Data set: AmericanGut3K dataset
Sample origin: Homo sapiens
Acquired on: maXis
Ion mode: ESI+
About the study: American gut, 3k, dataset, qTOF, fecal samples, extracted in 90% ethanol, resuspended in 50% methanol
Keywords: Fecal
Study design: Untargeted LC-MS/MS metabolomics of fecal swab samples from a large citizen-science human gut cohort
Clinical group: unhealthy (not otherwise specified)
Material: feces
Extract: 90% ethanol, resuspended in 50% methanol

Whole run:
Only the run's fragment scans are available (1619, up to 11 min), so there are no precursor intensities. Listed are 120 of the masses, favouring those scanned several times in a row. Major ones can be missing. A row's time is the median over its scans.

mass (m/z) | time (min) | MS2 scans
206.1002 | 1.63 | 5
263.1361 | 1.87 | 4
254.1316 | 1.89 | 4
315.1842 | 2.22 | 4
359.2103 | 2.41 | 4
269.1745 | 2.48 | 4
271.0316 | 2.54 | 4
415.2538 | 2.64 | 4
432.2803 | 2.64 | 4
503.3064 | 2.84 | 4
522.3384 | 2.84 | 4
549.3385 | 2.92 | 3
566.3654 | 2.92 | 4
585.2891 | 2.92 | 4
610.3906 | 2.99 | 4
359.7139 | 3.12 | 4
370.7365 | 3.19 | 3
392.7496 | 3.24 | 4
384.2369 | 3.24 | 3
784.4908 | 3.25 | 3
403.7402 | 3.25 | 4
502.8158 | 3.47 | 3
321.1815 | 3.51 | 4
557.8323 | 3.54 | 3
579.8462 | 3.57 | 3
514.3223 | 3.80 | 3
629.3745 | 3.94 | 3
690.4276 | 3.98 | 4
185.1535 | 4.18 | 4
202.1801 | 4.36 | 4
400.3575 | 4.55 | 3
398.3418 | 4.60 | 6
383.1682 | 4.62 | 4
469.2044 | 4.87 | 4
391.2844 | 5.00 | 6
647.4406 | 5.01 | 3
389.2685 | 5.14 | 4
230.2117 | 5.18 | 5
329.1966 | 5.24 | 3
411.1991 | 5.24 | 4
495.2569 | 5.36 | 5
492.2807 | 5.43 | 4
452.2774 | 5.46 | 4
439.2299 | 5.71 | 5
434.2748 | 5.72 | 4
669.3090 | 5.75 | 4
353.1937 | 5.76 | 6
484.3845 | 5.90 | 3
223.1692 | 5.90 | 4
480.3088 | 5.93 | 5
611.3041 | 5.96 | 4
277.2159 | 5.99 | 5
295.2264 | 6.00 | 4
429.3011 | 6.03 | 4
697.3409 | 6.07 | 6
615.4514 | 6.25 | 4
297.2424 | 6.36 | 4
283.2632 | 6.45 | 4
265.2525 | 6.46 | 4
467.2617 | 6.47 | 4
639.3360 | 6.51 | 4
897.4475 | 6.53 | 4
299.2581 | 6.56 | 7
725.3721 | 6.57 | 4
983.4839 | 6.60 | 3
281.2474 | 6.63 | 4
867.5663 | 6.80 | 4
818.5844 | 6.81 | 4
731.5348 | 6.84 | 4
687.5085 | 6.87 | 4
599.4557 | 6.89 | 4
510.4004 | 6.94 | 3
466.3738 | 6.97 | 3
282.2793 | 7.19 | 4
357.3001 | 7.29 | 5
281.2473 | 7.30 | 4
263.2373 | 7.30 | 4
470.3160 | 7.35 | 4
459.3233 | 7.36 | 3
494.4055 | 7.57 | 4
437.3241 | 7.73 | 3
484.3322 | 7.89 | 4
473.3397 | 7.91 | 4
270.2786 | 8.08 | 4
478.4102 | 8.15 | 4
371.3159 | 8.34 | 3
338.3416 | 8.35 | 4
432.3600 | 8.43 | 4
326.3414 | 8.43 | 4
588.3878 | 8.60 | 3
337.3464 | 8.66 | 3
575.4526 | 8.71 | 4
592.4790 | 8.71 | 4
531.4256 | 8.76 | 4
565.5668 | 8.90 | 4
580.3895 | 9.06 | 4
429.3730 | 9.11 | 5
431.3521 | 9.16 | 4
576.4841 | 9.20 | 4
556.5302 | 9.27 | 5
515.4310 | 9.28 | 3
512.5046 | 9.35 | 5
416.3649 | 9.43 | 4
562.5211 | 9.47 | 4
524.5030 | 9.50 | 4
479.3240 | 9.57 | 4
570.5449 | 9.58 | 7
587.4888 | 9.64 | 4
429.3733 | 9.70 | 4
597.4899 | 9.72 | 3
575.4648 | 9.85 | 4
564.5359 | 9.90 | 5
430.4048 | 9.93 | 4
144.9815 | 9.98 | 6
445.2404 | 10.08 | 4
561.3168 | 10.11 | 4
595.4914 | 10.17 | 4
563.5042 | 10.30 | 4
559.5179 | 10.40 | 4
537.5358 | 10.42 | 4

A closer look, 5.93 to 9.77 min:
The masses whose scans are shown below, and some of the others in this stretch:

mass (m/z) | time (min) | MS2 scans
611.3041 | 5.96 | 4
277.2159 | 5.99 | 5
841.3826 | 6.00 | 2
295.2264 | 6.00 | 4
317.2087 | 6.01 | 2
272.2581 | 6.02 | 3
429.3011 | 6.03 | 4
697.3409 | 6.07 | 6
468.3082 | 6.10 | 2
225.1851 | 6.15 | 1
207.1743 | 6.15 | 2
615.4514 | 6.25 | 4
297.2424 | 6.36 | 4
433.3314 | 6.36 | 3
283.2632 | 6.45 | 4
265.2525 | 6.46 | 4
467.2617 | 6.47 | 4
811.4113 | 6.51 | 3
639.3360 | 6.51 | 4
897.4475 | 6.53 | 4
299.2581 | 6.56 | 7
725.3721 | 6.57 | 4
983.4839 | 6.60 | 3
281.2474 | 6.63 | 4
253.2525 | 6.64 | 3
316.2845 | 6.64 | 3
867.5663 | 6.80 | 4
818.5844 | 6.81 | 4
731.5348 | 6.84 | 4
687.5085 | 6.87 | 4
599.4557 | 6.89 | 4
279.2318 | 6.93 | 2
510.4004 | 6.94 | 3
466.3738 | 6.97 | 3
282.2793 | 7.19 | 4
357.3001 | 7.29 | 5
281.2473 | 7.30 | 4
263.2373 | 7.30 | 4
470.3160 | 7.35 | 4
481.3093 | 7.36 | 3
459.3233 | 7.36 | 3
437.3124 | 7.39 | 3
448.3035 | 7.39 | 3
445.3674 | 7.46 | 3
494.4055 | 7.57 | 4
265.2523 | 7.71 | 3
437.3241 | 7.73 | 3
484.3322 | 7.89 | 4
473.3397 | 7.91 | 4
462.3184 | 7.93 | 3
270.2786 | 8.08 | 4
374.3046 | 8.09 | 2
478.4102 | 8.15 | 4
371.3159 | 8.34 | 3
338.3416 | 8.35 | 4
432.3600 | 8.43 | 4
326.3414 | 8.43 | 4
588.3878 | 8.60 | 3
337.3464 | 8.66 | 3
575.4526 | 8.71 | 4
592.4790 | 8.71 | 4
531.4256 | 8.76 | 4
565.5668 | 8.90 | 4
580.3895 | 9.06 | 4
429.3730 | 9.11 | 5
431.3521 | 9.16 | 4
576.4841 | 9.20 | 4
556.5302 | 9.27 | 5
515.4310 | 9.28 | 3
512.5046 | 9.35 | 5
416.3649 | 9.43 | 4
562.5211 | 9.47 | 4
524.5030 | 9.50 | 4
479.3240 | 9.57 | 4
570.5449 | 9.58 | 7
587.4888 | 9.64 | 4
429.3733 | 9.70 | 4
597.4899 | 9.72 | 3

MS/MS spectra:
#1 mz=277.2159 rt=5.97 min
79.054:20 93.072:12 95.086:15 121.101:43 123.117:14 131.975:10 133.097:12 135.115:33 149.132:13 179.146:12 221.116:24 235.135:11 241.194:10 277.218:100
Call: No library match. Formula: undetermined. Precursor loses 2 H2O to 241.194. Fragments with one fitting formula: 149.132 C11H17+, 123.117 C9H15+, 121.101 C9H13+, 95.086 C7H11+, 79.054 C6H7+.

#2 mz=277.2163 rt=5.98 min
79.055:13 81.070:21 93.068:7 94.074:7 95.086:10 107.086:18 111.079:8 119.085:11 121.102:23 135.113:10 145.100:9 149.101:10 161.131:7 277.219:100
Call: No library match. Formula: undetermined. Fragments with one fitting formula: 121.102 C9H13+, 95.086 C7H11+, 81.070 C6H9+.

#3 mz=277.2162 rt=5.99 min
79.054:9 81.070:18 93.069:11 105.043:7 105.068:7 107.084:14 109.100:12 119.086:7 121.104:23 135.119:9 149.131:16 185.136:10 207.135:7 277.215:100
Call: Assigned product ions: 109.100 C8H13+, 93.069 C7H9+, 81.070 C6H9+, 79.054 C6H7+. The ion is C18H29O2+.

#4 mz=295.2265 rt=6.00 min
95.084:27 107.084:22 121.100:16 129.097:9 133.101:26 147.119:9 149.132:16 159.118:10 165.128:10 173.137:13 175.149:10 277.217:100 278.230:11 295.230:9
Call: Fragment formulas: 277.217 C18H29O2+, 149.132 C11H17+, 133.101 C10H13+, 121.100 C9H13+. The ion is C18H31O3+.

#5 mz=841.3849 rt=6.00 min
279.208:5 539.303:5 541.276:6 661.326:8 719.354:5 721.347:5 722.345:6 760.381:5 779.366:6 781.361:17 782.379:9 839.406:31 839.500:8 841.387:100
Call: Tentative composition C41H54N8NaO10+. A better scan would help confirm this.

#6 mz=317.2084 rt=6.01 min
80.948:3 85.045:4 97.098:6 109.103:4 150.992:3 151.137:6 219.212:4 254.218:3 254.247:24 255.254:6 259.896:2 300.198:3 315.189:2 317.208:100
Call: The ion is C18H30NaO3+. This ion alone may not settle the call.

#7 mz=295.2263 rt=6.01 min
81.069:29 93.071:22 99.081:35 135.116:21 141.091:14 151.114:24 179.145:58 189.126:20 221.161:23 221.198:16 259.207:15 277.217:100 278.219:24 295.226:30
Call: The ion is C18H31O3+.

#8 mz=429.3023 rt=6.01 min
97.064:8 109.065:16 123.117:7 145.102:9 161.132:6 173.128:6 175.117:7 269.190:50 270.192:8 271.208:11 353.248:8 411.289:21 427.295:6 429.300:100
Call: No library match. Formula: undetermined. Fragments with one fitting formula: 161.132 C12H17+, 123.117 C9H15+, 109.065 C7H9O+.

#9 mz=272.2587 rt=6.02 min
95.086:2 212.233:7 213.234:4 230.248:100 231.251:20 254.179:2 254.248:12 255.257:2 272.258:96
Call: The ion is C16H34NO2+. A better scan would help confirm this.
Possible structures for C16H30O2 [M+NH4]+ (probability):
- Dodecyl methacrylate, C=C(C)C(=O)OCCCCCCCCCCCC, p=16%
- other, p=84%

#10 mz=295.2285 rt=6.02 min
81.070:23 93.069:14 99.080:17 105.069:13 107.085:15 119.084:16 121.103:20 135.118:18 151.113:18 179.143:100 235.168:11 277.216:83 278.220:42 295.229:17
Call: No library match. Formula: undetermined. Fragments with one fitting formula: 107.085 C8H11+, 93.069 C7H9+, 81.070 C6H9+.

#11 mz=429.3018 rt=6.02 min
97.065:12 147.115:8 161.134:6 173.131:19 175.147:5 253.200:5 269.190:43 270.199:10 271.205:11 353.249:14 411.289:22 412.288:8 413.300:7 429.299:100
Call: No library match. Formula: undetermined. Fragments with one fitting formula: 97.065 C6H9O+.

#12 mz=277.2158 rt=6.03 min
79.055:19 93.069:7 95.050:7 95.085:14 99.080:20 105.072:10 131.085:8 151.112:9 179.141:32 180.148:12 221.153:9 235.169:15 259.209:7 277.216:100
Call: Assigned product ions: 235.169 C15H23O2+, 221.153 C14H21O2+, 151.112 C10H15O+, 99.080 C6H11O+, 95.085 C7H11+, 79.055 C6H7+. The ion is C18H29O2+.

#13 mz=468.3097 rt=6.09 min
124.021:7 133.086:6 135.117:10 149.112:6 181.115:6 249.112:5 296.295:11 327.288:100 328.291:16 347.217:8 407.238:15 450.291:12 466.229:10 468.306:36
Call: Assigned product ions: 327.288 C20H39O3+, 296.295 C19H38NO+, 135.117 C10H15+. Fragments are those of a lysophosphatidylethanolamine. Mass fits LPE 17:0, C22H46NO7P, as [M+H]+.

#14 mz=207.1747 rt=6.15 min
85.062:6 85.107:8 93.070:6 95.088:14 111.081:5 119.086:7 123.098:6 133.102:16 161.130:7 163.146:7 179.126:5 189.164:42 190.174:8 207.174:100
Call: Assigned ions: 189.164 C14H21+, 133.102 C10H13+, 119.086 C9H11+, 111.081 C7H11O+, 93.070 C7H9+. The ion is C14H23O+.

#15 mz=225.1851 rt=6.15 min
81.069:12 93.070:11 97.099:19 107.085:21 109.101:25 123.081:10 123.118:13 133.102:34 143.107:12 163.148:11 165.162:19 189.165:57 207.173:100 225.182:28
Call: The ion is C14H25O2+. This ion alone may not settle the call.

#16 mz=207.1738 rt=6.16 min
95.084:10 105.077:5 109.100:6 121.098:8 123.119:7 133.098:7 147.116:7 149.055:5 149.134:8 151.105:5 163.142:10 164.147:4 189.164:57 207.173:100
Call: Fragments: 189.164 C14H21+, 147.116 C11H15+, 109.100 C8H13+. The ion is C14H23O+.

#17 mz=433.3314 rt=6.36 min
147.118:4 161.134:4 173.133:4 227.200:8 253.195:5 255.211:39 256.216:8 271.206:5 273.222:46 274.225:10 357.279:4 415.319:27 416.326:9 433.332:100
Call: Fragments: 273.222 C19H29O+, 255.211 C19H27+. Ion C27H45O4+, likely [M+H]+ of C27H44O4; structure open.

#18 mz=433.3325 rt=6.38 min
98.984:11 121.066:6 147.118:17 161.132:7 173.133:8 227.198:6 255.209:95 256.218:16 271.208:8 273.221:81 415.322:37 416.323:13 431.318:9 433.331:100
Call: Fragment formulas: 415.322 C27H43O3+, 273.221 C19H29O+, 255.209 C19H27+, 173.133 C13H17+. Ion C27H45O4+, likely [M+H]+ of C27H44O4; structure open.

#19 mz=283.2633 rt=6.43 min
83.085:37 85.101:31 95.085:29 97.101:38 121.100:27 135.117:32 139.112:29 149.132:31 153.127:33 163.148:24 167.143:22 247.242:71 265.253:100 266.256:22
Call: Assigned product ions: 265.253 C18H33O+, 247.242 C18H31+, 153.127 C10H17O+, 135.117 C10H15+, 97.101 C7H13+, 83.085 C6H11+. The ion is C18H35O2+.

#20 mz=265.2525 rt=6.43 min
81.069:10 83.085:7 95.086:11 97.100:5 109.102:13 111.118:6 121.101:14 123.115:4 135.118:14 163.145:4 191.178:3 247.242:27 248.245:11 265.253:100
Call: Assigned product ions: 247.242 C18H31+, 121.101 C9H13+, 95.086 C7H11+, 81.069 C6H9+. The ion is C18H33O+.

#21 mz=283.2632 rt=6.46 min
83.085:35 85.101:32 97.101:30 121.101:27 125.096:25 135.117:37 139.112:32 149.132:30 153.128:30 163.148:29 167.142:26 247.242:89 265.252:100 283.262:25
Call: Peaks explained: 265.252 C18H33O+, 247.242 C18H31+, 139.112 C9H15O+, 135.117 C10H15+, 85.101 C6H13+, 83.085 C6H11+. The ion is C18H35O2+.

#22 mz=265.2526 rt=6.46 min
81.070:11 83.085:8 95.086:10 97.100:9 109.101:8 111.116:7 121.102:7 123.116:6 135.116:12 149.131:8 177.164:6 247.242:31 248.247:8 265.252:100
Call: Peaks explained: 247.242 C18H31+, 135.116 C10H15+, 95.086 C7H11+, 81.070 C6H9+. The ion is C18H33O+. Class: Fatty Acyls.

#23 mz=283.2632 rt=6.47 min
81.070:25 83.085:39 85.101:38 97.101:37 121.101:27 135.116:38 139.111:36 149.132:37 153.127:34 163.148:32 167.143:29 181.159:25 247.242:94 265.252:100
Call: Peaks explained: 265.252 C18H33O+, 247.242 C18H31+, 83.085 C6H11+. The ion is C18H35O2+.

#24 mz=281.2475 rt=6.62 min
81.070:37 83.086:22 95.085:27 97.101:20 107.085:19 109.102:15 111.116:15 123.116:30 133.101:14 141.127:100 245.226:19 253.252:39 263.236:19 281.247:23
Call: Peaks explained: 253.252 C17H33O+, 141.127 C9H17O+, 81.070 C6H9+. The ion is C18H33O2+.

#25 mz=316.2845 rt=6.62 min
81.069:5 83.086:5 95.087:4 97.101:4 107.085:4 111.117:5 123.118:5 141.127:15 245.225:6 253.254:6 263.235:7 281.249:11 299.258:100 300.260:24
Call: The ion is C18H38NO3+. This ion alone may not settle the call.

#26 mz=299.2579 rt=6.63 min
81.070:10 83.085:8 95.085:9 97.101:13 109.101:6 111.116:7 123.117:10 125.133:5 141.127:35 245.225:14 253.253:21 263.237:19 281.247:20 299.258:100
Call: Assigned ions: 281.247 C18H33O2+, 253.253 C17H33O+, 141.127 C9H17O+. The ion is C18H35O3+.

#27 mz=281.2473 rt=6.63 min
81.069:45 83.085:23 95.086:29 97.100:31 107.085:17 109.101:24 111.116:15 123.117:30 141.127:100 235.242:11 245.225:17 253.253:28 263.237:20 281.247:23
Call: The ion is C18H33O2+.

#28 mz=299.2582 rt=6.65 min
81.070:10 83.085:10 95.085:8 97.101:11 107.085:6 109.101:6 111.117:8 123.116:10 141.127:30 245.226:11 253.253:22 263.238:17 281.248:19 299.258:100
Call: The ion is C18H35O3+.

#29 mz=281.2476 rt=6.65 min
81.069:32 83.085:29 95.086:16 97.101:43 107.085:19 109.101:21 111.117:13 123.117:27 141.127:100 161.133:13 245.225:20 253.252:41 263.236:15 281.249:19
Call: Assigned ions: 253.252 C17H33O+, 141.127 C9H17O+, 97.101 C7H13+. The ion is C18H33O2+.

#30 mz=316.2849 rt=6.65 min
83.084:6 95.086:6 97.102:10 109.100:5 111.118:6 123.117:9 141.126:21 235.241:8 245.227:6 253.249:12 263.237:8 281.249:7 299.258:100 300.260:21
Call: Assigned ions: 299.258 C18H35O3+, 141.126 C9H17O+, 97.102 C7H13+. Ion C18H38NO3+, likely [M+NH4]+ of C18H34O3; structure open.
Possible structures for C18H34O3 [M+NH4]+ (probability):
- 10-Oxooctadecanoic acid, CCCCCCCCC(=O)CCCCCCCCC(=O)O, p=28%
- FA 18:1+1O, CCCCCCCCC1OC1CCCCCCCC(=O)O, p=5%
- other, p=67%

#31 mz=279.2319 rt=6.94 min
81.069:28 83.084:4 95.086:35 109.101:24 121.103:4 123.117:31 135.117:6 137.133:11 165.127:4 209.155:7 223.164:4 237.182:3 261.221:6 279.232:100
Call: Fragment formulas: 123.117 C9H15+, 95.086 C7H11+. The ion is C18H31O2+. Class: Fatty Acyls.

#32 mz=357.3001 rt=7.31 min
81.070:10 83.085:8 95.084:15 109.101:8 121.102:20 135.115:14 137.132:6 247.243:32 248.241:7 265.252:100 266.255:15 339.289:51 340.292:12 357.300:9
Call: Fragments: 339.289 C21H39O3+, 265.252 C18H33O+. MG 18:1, C21H40O4, [M+H]+ (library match).

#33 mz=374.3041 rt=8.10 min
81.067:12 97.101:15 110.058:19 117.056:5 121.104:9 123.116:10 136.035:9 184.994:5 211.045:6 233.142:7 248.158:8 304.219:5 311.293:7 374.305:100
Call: Tentative composition C24H40NO2+. A better scan would help confirm this.

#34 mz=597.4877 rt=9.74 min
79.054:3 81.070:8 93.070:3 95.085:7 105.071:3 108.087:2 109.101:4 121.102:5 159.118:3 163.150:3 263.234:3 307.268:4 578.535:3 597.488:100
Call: Assigned product ions: 109.101 C8H13+, 95.085 C7H11+, 81.070 C6H9+, 79.054 C6H7+. The ion is C39H65O4+.

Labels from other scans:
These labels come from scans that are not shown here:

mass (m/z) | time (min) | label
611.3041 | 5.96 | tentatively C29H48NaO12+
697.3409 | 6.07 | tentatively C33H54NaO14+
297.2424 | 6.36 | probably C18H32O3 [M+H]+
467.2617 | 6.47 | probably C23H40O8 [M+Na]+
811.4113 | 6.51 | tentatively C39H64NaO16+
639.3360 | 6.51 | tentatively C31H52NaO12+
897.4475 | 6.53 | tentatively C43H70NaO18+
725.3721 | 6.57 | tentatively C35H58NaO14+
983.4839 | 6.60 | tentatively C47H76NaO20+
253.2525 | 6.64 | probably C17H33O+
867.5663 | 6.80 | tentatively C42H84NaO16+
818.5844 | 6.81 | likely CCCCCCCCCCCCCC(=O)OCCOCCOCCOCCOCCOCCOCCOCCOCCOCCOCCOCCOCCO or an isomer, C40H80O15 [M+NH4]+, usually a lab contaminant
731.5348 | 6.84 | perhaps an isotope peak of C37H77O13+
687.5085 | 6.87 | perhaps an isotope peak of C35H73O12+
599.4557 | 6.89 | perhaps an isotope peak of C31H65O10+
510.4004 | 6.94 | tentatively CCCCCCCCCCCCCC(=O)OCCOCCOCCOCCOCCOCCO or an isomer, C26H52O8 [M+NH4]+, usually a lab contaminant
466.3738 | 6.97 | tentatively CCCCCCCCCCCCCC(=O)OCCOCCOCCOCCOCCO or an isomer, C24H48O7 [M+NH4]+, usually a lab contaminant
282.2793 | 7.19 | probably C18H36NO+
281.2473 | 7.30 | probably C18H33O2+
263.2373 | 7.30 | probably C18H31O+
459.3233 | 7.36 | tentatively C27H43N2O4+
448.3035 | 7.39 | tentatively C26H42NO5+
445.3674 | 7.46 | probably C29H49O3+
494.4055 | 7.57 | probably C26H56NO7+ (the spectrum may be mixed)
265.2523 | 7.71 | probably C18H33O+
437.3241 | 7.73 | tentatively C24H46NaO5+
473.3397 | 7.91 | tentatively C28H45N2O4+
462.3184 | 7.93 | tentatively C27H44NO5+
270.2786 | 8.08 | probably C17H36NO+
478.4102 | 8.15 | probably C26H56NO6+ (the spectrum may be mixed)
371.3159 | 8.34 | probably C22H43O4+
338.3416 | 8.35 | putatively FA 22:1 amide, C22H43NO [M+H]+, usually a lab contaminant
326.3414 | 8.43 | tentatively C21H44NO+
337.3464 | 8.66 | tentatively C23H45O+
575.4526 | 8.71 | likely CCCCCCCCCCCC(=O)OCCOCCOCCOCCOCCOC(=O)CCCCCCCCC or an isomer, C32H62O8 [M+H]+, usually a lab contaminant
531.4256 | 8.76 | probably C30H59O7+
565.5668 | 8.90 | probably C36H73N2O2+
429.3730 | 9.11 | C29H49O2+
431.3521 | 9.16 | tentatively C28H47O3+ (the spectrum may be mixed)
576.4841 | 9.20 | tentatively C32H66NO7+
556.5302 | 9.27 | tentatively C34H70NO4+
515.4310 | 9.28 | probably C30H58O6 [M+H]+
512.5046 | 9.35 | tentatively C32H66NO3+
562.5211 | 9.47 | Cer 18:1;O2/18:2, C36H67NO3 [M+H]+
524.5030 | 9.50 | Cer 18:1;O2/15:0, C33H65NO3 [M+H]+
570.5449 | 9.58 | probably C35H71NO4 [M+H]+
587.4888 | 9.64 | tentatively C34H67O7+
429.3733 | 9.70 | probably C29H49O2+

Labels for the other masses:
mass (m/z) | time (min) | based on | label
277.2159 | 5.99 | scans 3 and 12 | probably C18H29O2+
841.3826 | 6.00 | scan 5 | tentatively C41H54N8NaO10+
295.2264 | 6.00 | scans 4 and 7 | C18H31O3+
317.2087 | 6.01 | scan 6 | probably C18H30NaO3+
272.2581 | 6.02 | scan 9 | probably C16H34NO2+
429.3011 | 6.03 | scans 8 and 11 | unknown
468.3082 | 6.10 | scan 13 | LPE 17:0, C22H46NO7P [M+H]+
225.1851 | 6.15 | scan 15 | probably C14H25O2+
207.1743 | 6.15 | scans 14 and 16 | C14H23O+
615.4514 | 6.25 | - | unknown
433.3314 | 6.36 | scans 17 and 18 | probably C27H44O4 [M+H]+
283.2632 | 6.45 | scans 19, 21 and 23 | C18H35O2+
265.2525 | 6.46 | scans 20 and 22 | C18H33O+
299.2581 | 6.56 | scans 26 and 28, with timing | probably [M+H]+ of the molecule that gives 316.2845 (C18H34O3)
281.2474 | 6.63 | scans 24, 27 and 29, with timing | probably [M+H-H2O]+ of the molecule that gives 316.2845 (C18H34O3)
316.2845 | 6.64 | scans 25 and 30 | probably C18H34O3 [M+NH4]+
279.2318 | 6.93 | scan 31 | C18H31O2+
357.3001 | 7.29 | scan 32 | putatively MG 18:1, C21H40O4 [M+H]+
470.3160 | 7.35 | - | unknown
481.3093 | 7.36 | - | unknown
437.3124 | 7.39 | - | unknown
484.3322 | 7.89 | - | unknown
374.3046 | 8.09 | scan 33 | tentatively C24H40NO2+
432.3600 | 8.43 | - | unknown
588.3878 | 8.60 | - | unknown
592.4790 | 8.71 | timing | probably [M+NH4]+ of the molecule that gives 575.4526 (C32H62O8), usually a lab contaminant
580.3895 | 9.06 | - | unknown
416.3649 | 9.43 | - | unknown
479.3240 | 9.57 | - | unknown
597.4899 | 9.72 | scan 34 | probably C39H65O4+

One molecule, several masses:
- At 6.64 min, 3 masses probably come from one molecule, C18H34O3: 316.2845 [M+NH4]+, 299.2581 [M+H]+ and 281.2474 [M+H-H2O]+.
- At 8.71 min, 2 masses probably come from one molecule, likely CCCCCCCCCCCC(=O)OCCOCCOCCOCCOCCOC(=O)CCCCCCCCC or an isomer (C32H62O8), usually a lab contaminant: 575.4526 [M+H]+ and 592.4790 [M+NH4]+.